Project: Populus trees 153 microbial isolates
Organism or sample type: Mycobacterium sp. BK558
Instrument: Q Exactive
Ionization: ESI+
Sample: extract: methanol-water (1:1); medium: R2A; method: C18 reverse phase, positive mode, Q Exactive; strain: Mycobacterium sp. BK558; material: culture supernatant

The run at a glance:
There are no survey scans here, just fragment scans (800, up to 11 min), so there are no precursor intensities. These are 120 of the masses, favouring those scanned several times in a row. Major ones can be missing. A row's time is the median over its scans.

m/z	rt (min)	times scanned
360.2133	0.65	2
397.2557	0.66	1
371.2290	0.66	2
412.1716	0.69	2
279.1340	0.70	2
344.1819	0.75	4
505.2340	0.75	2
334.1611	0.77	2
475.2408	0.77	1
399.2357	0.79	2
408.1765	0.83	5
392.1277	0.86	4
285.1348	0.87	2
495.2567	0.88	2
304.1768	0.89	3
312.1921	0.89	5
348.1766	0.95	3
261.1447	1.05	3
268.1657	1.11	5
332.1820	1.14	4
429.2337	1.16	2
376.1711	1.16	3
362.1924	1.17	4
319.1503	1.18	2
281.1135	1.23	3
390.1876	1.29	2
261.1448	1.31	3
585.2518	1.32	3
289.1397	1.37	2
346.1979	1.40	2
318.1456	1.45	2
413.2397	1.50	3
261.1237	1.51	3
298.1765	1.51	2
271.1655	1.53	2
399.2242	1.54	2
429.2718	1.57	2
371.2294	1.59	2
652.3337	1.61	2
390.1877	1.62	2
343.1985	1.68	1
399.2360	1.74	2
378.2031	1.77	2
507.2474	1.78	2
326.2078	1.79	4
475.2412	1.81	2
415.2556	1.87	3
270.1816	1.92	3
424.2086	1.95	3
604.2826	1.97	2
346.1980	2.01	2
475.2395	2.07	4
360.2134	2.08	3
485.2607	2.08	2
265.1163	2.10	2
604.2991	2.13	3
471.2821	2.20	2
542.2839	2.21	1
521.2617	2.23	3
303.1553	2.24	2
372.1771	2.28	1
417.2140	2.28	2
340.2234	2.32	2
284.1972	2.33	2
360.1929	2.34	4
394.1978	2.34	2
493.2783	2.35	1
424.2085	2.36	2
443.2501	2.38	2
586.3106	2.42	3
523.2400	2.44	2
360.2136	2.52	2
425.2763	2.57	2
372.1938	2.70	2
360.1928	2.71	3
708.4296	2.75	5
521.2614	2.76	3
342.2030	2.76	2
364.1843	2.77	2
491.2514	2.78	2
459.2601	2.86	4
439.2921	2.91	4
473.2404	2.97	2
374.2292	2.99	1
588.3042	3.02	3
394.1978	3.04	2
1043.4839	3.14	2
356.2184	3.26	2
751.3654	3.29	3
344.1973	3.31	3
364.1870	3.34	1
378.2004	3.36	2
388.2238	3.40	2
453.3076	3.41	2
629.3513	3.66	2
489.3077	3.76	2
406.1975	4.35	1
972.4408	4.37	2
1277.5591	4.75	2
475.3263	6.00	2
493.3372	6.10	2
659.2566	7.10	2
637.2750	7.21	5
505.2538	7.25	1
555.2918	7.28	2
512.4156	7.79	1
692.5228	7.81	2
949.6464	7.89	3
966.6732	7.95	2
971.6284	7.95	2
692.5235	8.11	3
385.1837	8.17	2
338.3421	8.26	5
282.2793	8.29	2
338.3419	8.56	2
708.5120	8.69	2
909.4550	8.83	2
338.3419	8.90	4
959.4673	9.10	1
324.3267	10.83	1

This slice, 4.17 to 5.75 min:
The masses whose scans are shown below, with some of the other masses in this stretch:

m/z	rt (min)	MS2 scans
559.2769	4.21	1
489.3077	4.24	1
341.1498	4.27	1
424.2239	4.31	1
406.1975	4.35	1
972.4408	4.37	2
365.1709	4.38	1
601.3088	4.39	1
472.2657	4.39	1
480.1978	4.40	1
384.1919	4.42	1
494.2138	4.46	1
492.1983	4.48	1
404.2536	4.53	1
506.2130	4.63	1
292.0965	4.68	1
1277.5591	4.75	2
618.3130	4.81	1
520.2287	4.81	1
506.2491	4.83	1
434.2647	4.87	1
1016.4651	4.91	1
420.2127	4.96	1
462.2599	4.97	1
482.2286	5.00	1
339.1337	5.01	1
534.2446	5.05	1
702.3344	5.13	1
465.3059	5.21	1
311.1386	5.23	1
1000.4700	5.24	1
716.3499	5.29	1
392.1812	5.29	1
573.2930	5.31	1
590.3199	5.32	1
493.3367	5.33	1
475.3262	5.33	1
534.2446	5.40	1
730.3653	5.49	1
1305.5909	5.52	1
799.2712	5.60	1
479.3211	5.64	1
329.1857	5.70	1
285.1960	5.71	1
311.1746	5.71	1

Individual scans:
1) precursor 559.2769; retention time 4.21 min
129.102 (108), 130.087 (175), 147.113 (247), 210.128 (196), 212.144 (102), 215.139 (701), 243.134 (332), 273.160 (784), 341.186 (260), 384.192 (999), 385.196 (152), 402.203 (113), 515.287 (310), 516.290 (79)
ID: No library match. Ranked ion formulas (unconfirmed): C28H39N4O8+ 0.19. Losses from the precursor: CO2 to 515.287. Small ions: 147.113 C6H15N2O2+, 130.087 C6H12NO2+.

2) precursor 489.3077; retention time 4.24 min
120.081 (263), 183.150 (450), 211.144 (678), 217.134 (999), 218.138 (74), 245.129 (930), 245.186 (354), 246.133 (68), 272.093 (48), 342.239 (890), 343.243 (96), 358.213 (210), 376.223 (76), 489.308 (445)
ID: C26H41N4O5+; most likely C26H40N4O5 as [M+H]+. No structure assigned. Estimated probability 1.00. Class: Polypeptides.
Peak formulas, by exact mass:
- 489.308: C26H41N4O5+ precursor
- 376.223: C20H30N3O4+
- 358.213: C20H28N3O3+
- 342.239: C17H32N3O4+
- 272.093: C15H14NO4+
- 245.186: C12H25N2O3+
- 245.129: C14H17N2O2+
- 217.134: C13H17N2O+
- 211.144: C11H19N2O2+
- 183.150: C10H19N2O+
- 120.081: C8H10N+

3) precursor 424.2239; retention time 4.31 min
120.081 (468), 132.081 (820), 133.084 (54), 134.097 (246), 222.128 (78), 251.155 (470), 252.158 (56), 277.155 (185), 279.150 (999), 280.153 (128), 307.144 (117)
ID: C24H30N3O4+; most likely C24H29N3O4 as [M+H]+. No structure assigned. Estimated probability 0.85. Class: Carboxylic acids and derivatives.
Peak formulas, by exact mass:
- 307.144: C19H19N2O2+
- 279.150: C18H19N2O+
- 277.155: C15H21N2O3+
- 251.155: C17H19N2+
- 222.128: C16H16N+
- 134.097: C9H12N+
- 132.081: C9H10N+
- 120.081: C8H10N+

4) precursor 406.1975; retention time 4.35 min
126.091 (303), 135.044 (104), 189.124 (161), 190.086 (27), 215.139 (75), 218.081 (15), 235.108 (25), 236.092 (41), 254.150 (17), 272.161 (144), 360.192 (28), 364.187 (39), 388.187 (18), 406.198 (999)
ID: C20H28N3O6+; most likely C20H27N3O6 as [M+H]+. No structure assigned. Estimated probability 0.91. Class: Carboxylic acids and derivatives.
Ranked candidates for C20H27N3O6 [M+H]+:
- CC(=O)NCCCCC(NC1CCc2ccccc2N(CC(=O)O)C1=O)C(=O)O (in silico) (12%)
- not listed (88%)
Peak formulas, by exact mass:
- 406.198: C20H28N3O6+ precursor
- 388.187: C20H26N3O5+
- 364.187: C18H26N3O5+
- 360.192: C19H26N3O4+
- 272.161: C12H22N3O4+
- 254.150: C12H20N3O3+
- 236.092: C12H14NO4+
- 235.108: C12H15N2O3+
- 218.081: C12H12NO3+
- 215.139: C10H19N2O3+
- 190.086: C11H12NO2+
- 189.124: C8H17N2O3+
- 135.044: C8H7O2+
- 126.091: C7H12NO+

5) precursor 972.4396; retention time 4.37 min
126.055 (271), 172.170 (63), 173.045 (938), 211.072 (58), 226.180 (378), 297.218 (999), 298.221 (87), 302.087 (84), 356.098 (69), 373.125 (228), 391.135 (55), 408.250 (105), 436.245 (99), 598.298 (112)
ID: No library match. Formula: undetermined. Small ions: 173.045 C7H9O5+, 172.170 C10H22NO+, 126.055 C6H8NO2+.

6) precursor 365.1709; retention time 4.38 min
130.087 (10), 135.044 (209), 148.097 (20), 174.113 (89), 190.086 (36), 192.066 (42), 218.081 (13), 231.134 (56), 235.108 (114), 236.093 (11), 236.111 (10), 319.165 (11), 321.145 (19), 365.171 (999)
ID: C18H25N2O6+; most likely C18H24N2O6 as [M+H]+. No structure assigned. Estimated probability 0.84. Class: Carboxylic acids and derivatives.
Peak formulas, by exact mass:
- 365.171: C18H25N2O6+ precursor
- 321.145: C16H21N2O5+
- 319.165: C17H23N2O4+
- 236.093: C12H14NO4+
- 235.108: C12H15N2O3+
- 231.134: C10H19N2O4+
- 218.081: C12H12NO3+
- 192.066: C10H10NO3+
- 190.086: C11H12NO2+
- 174.113: C8H16NO3+
- 148.097: C6H14NO3+
- 135.044: C8H7O2+
- 130.087: C6H12NO2+

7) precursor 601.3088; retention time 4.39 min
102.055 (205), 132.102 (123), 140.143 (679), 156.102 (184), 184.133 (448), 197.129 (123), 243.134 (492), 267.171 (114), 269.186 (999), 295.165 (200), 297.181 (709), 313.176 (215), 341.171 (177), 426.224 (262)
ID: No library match. Ranked ion formulas (unconfirmed): C27H45N4O11+ 0.19. Small ions: 156.102 C8H14NO2+, 140.143 C9H18N+, 132.102 C6H14NO2+, 102.055 C4H8NO2+.

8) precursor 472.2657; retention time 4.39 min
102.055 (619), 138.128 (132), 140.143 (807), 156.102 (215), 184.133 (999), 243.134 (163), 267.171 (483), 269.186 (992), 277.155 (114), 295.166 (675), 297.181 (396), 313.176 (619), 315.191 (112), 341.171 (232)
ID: Best ion formula, uncertain: C22H38N3O8+. Estimated probability 0.57.
Peak formulas, by exact mass:
- 341.171: C16H25N2O6+
- 315.191: C15H27N2O5+
- 313.176: C15H25N2O5+
- 297.181: C15H25N2O4+
- 295.166: C15H23N2O4+
- 277.155: C15H21N2O3+
- 269.186: C14H25N2O3+
- 267.171: C14H23N2O3+
- 243.134: C11H19N2O4+
- 184.133: C10H18NO2+
- 156.102: C8H14NO2+
- 140.143: C9H18N+
- 138.128: C9H16N+
- 102.055: C4H8NO2+

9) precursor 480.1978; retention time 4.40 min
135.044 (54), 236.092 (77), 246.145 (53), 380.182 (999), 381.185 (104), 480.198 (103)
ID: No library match. Ranked ion formulas (unconfirmed): C22H30N3O9+ 0.70; C23H34N3O4S2+ 0.13. Top candidate: [M+H]+ of C22H29N3O9. If C22H30N3O9+: fragment formulas: 380.182 C18H26N3O6+, 246.145 C10H20N3O4+, 236.092 C12H14NO4+, 135.044 C8H7O2+.

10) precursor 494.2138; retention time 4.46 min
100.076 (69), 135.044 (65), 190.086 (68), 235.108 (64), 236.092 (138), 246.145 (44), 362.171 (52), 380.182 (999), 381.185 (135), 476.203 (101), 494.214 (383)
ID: Best ion formula, uncertain: C23H32N3O9+. This scan alone may not settle the call. Estimated probability 0.66.
Peak formulas, by exact mass:
- 494.214: C23H32N3O9+ precursor
- 476.203: C23H30N3O8+
- 380.182: C18H26N3O6+
- 362.171: C18H24N3O5+
- 246.145: C10H20N3O4+
- 236.092: C12H14NO4+
- 235.108: C12H15N2O3+
- 190.086: C11H12NO2+
- 135.044: C8H7O2+
- 100.076: C5H10NO+

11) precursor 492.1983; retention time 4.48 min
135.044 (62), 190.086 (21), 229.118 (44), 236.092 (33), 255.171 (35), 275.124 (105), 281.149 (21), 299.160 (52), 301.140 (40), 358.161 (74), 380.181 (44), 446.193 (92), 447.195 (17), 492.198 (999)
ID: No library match. Ranked ion formulas (unconfirmed): C23H30N3O9+ 0.76. Top candidate: [M+H]+ of C23H29N3O9. If C23H30N3O9+: fragment formulas: 446.193 C22H28N3O7+, 380.181 C18H26N3O6+, 358.161 C15H24N3O7+, 301.140 C13H21N2O6+, 299.160 C14H23N2O5+, 281.149 C14H21N2O4+, 275.124 C11H19N2O6+, 255.171 C13H23N2O3+, 236.092 C12H14NO4+, 229.118 C10H17N2O4+, 190.086 C11H12NO2+, 135.044 C8H7O2+. Losses from the precursor: CH2O2 to 446.193.

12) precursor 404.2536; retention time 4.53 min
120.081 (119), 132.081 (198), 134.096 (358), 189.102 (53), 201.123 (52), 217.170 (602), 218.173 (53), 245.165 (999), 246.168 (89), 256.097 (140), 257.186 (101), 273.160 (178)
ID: C22H34N3O4+; most likely C22H33N3O4 as [M+H]+. No structure assigned. Estimated probability 0.88. Class: Carboxylic acids and derivatives.
Peak formulas, by exact mass:
- 273.160: C16H21N2O2+
- 257.186: C13H25N2O3+
- 245.165: C15H21N2O+
- 217.170: C14H21N2+
- 201.123: C9H17N2O3+
- 189.102: C11H13N2O+
- 134.096: C9H12N+
- 132.081: C9H10N+
- 120.081: C8H10N+

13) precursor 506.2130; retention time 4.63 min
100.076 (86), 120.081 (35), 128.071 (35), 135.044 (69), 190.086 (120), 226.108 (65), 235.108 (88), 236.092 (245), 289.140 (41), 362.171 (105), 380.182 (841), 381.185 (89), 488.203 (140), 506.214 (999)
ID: C24H32N3O9+; most likely C24H31N3O9 as [M+H]+. No structure assigned. This scan alone may not settle the call. Estimated probability 0.72.
Peak formulas, by exact mass:
- 506.214: C24H32N3O9+ precursor
- 488.203: C24H30N3O8+
- 380.182: C18H26N3O6+
- 362.171: C18H24N3O5+
- 289.140: C12H21N2O6+
- 236.092: C12H14NO4+
- 235.108: C12H15N2O3+
- 226.108: C11H16NO4+
- 190.086: C11H12NO2+
- 135.044: C8H7O2+
- 128.071: C6H10NO2+
- 120.081: C8H10N+
- 100.076: C5H10NO+

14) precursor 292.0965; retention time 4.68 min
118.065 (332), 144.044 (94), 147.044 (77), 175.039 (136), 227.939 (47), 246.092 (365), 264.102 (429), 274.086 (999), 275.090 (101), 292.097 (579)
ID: C18H14NO3+; most likely C18H13NO3 as [M+H]+. No structure assigned. Estimated probability 0.96.
Peak formulas, by exact mass:
- 292.097: C18H14NO3+ precursor
- 274.086: C18H12NO2+
- 264.102: C17H14NO2+
- 246.092: C17H12NO+
- 175.039: C10H7O3+
- 147.044: C9H7O2+
- 144.044: C9H6NO+
- 118.065: C8H8N+

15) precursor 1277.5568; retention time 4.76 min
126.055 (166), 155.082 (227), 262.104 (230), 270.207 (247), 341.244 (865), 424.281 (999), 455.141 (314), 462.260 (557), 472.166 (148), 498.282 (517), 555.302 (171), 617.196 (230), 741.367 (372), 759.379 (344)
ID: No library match. Formula: undetermined. Small ions: 155.082 C7H11N2O2+, 126.055 C6H8NO2+.

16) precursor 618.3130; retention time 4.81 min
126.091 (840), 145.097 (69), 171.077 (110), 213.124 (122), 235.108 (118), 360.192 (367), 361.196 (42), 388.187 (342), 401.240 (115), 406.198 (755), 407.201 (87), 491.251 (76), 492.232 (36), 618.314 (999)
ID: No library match. Ranked ion formulas (unconfirmed): C30H44N5O9+ 0.33. Small ions: 171.077 C7H11N2O3+, 145.097 C6H13N2O2+, 126.091 C7H12NO+.

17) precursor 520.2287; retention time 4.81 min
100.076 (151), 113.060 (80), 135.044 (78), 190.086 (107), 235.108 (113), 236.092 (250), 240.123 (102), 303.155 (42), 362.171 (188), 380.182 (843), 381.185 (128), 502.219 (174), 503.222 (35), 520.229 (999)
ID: Best ion formula, uncertain: C25H34N3O9+. This scan alone may not settle the call. Estimated probability 0.61.
Peak formulas, by exact mass:
- 520.229: C25H34N3O9+ precursor
- 502.219: C25H32N3O8+
- 380.182: C18H26N3O6+
- 362.171: C18H24N3O5+
- 303.155: C13H23N2O6+
- 240.123: C12H18NO4+
- 236.092: C12H14NO4+
- 235.108: C12H15N2O3+
- 190.086: C11H12NO2+
- 135.044: C8H7O2+
- 113.060: C6H9O2+
- 100.076: C5H10NO+

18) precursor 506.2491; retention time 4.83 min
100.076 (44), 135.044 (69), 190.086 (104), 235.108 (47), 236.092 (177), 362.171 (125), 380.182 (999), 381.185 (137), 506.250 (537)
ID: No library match. Ranked ion formulas (unconfirmed): C25H36N3O8+ 0.41.

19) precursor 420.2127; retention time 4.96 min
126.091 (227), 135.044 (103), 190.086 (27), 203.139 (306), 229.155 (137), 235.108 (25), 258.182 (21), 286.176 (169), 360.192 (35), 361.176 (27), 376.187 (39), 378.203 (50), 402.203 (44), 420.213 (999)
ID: Best ion formula, uncertain: C21H30N3O6+. Estimated probability 0.80.
Peak formulas, by exact mass:
- 420.213: C21H30N3O6+ precursor
- 402.203: C21H28N3O5+
- 378.203: C19H28N3O5+
- 376.187: C19H26N3O5+
- 361.176: C19H25N2O5+
- 360.192: C19H26N3O4+
- 286.176: C13H24N3O4+
- 258.182: C12H24N3O3+
- 235.108: C12H15N2O3+
- 229.155: C11H21N2O3+
- 203.139: C9H19N2O3+
- 190.086: C11H12NO2+
- 135.044: C8H7O2+
- 126.091: C7H12NO+

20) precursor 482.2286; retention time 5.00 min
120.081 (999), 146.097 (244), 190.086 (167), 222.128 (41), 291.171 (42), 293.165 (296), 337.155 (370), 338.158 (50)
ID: C26H32N3O6+; most likely C26H31N3O6 as [M+H]+. No structure assigned. Estimated probability 0.87.
Peak formulas, by exact mass:
- 337.155: C20H21N2O3+
- 293.165: C19H21N2O+
- 291.171: C16H23N2O3+
- 222.128: C16H16N+
- 190.086: C11H12NO2+
- 146.097: C10H12N+
- 120.081: C8H10N+

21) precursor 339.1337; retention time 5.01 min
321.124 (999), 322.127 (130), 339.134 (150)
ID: C19H19N2O4+; most likely C19H18N2O4 as [M+H]+. No structure assigned. Estimated probability 0.97.
Peak formulas, by exact mass:
- 339.134: C19H19N2O4+ precursor
- 321.124: C19H17N2O3+

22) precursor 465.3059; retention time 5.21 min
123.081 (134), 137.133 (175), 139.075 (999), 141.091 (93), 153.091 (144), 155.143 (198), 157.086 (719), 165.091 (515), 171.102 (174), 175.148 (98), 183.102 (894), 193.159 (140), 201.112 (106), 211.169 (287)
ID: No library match. Ranked ion formulas (unconfirmed): C23H45O9+ 0.77. Top candidate: [M+H]+ of C23H44O9. If C23H45O9+: peaks explained: 211.169 C13H23O2+, 201.112 C10H17O4+, 193.159 C13H21O+, 183.102 C10H15O3+, 175.148 C13H19+, 171.102 C9H15O3+, 165.091 C10H13O2+, 157.086 C8H13O3+, 155.143 C10H19O+, 153.091 C9H13O2+, 141.091 C8H13O2+, 139.075 C8H11O2+, 137.133 C10H17+, 123.081 C8H11O+.

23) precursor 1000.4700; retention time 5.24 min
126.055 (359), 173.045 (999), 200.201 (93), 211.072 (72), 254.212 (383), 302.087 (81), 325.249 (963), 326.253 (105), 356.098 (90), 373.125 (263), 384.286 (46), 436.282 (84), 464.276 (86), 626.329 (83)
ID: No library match. Formula: undetermined. Small ions: 173.045 C7H9O5+, 126.055 C6H8NO2+.

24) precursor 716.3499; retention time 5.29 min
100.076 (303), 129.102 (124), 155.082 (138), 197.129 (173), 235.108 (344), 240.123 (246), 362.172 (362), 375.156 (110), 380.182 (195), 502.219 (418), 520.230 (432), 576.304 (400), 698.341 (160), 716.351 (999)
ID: C41H48F2N3O6+ fits the precursor's mass; [M+H]+ of C41H47F2N3O6. Structure not assigned.
Peak formulas, by exact mass:
- 716.351: C41H48F2N3O6+ precursor
- 698.341: C41H46F2N3O5+
- 502.219: C31H30F2NO3+
- 240.123: C12H18NO4+
- 235.108: C12H15N2O3+
- 197.129: C10H17N2O2+
- 155.082: C7H11N2O2+
- 100.076: C5H10NO+

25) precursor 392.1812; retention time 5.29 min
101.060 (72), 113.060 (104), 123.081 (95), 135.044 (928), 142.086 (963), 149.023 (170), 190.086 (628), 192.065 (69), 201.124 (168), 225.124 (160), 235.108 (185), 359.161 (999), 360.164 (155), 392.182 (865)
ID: Best ion formula, uncertain: C19H26N3O6+. Estimated probability 0.59.
Peak formulas, by exact mass:
- 392.182: C19H26N3O6+ precursor
- 235.108: C12H15N2O3+
- 225.124: C11H17N2O3+
- 201.124: C9H17N2O3+
- 192.065: C10H10NO3+
- 190.086: C11H12NO2+
- 149.023: C8H5O3+
- 142.086: C7H12NO2+
- 135.044: C8H7O2+
- 123.081: C8H11O+
- 113.060: C6H9O2+
- 101.060: C5H9O2+

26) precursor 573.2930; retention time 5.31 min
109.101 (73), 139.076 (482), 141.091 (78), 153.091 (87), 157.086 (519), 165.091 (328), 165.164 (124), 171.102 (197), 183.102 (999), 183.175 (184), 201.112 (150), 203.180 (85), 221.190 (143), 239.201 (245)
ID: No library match. Ranked ion formulas (unconfirmed): C28H45O12+ 0.26. Small ions: 171.102 C9H15O3+, 165.164 C12H21+, 157.086 C8H13O3+, 141.091 C8H13O2+, 109.101 C8H13+.

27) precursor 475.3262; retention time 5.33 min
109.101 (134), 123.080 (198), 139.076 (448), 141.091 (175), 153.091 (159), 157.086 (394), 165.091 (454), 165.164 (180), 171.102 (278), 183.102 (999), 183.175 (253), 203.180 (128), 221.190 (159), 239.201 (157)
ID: Best ion formula, uncertain: C25H47O8+. Another ion of the same compound would help confirm this. Estimated probability 0.73.
Peak formulas, by exact mass:
- 239.201: C15H27O2+
- 221.190: C15H25O+
- 203.180: C15H23+
- 183.175: C12H23O+
- 183.102: C10H15O3+
- 171.102: C9H15O3+
- 165.164: C12H21+
- 165.091: C10H13O2+
- 157.086: C8H13O3+
- 153.091: C9H13O2+
- 141.091: C8H13O2+
- 139.076: C8H11O2+
- 123.080: C8H11O+
- 109.101: C8H13+

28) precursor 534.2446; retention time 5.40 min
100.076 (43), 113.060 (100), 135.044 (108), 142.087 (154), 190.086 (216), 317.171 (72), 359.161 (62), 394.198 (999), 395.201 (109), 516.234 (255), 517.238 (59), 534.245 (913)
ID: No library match. Ranked ion formulas (unconfirmed): C26H36N3O9+ 0.72. Top candidate: [M+H]+ of C26H35N3O9. If C26H36N3O9+: fragments: 516.234 C26H34N3O8+, 394.198 C19H28N3O6+, 359.161 C19H23N2O5+, 317.171 C14H25N2O6+, 190.086 C11H12NO2+, 142.087 C7H12NO2+, 135.044 C8H7O2+, 113.060 C6H9O2+, 100.076 C5H10NO+. Losses from the precursor: H2O to 516.234.

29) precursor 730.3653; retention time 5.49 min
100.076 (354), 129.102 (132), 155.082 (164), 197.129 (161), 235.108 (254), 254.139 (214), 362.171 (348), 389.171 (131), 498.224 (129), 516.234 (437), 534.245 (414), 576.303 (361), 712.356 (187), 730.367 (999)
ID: Formula only (level 4): C42H49F2N3O6, [M+H]+.
Peak formulas, by exact mass:
- 730.367: C42H50F2N3O6+ precursor
- 712.356: C42H48F2N3O5+
- 516.234: C32H32F2NO3+
- 498.224: C32H30F2NO2+
- 235.108: C12H15N2O3+
- 155.082: C7H11N2O2+
- 100.076: C5H10NO+

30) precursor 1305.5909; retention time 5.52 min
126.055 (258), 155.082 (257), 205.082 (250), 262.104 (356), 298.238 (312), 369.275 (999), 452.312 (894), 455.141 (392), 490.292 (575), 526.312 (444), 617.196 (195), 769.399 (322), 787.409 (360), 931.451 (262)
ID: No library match. Formula: undetermined. Small ions: 155.082 C7H11N2O2+, 126.055 C6H8NO2+.

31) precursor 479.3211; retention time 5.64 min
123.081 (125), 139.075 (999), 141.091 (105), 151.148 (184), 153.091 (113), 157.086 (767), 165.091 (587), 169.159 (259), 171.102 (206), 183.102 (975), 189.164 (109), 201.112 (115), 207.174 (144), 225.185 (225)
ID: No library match. Ranked ion formulas (unconfirmed): C24H47O9+ 0.73. Top candidate: [M+H]+ of C24H46O9. If C24H47O9+: fragments: 225.185 C14H25O2+, 207.174 C14H23O+, 201.112 C10H17O4+, 189.164 C14H21+, 183.102 C10H15O3+, 171.102 C9H15O3+, 169.159 C11H21O+, 165.091 C10H13O2+, 157.086 C8H13O3+, 153.091 C9H13O2+, 151.148 C11H19+, 141.091 C8H13O2+, 139.075 C8H11O2+, 123.081 C8H11O+.

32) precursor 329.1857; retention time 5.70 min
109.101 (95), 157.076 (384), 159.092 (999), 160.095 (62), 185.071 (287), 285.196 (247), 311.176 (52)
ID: C19H25N2O3+; most likely C19H24N2O3 as [M+H]+. No structure assigned. Estimated probability 0.77.
Peak formulas, by exact mass:
- 311.176: C19H23N2O2+
- 285.196: C18H25N2O+
- 185.071: C11H9N2O+
- 159.092: C10H11N2+
- 157.076: C10H9N2+
- 109.101: C8H13+

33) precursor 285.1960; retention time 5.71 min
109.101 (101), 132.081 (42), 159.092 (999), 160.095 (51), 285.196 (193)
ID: Composition C18H25N2O+; not identified further. Estimated probability 0.98.
Peak formulas, by exact mass:
- 285.196: C18H25N2O+ precursor
- 159.092: C10H11N2+
- 132.081: C9H10N+
- 109.101: C8H13+

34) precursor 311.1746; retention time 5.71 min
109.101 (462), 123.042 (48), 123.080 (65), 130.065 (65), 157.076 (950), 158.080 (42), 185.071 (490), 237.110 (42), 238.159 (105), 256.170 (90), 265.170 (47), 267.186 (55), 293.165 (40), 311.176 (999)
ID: Appears at about the same time as scan 32, and the two masses fit one molecule, C19H24N2O3, as [M+H]+ there and [M+H-H2O]+ here. So this ion is probably C19H23N2O2+.
Peak formulas, by exact mass:
- 311.176: C19H23N2O2+ precursor
- 293.165: C19H21N2O+
- 267.186: C18H23N2+
- 265.170: C18H21N2+
- 256.170: C17H22NO+
- 238.159: C17H20N+
- 185.071: C11H9N2O+
- 157.076: C10H9N2+
- 130.065: C9H8N+
- 123.080: C8H11O+
- 109.101: C8H13+

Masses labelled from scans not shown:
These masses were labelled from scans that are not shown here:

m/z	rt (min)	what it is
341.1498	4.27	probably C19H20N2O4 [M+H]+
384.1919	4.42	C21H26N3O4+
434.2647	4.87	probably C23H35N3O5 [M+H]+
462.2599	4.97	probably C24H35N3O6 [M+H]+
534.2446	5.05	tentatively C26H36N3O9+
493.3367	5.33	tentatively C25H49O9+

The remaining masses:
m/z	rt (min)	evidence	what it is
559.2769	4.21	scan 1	unknown
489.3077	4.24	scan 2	probably C26H40N4O5 [M+H]+
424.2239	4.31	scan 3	probably C24H29N3O4 [M+H]+
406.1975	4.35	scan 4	probably C20H27N3O6 [M+H]+
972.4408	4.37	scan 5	unknown
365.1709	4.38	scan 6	probably C18H24N2O6 [M+H]+
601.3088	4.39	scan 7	unknown
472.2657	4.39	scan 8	tentatively C22H38N3O8+
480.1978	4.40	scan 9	unknown
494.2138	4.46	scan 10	tentatively C23H32N3O9+
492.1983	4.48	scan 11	unknown
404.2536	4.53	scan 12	probably C22H33N3O4 [M+H]+
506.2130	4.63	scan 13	probably C24H31N3O9 [M+H]+
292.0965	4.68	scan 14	probably C18H13NO3 [M+H]+
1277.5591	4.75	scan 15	unknown
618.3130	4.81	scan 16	unknown
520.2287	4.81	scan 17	tentatively C25H34N3O9+
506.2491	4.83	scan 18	unknown
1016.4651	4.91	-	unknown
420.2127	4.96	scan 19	tentatively C21H30N3O6+
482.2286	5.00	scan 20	probably C26H31N3O6 [M+H]+
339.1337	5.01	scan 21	probably C19H18N2O4 [M+H]+
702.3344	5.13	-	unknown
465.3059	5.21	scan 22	unknown
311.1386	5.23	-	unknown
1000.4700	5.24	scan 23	unknown
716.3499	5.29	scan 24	probably C41H47F2N3O6 [M+H]+
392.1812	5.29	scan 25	tentatively C19H26N3O6+
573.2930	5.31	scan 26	unknown
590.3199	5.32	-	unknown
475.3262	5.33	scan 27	tentatively C25H47O8+
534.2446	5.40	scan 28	unknown
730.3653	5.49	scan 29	probably C42H49F2N3O6 [M+H]+
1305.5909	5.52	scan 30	unknown
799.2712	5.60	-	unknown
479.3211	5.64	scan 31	unknown
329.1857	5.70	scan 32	probably C19H24N2O3 [M+H]+
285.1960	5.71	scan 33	C18H25N2O+
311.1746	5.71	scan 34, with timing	probably [M+H-H2O]+ of the molecule that gives 329.1857 (C19H24N2O3)

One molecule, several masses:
- At 5.70 min, 2 masses probably come from one molecule, C19H24N2O3: 329.1857 [M+H]+ and 311.1746 [M+H-H2O]+.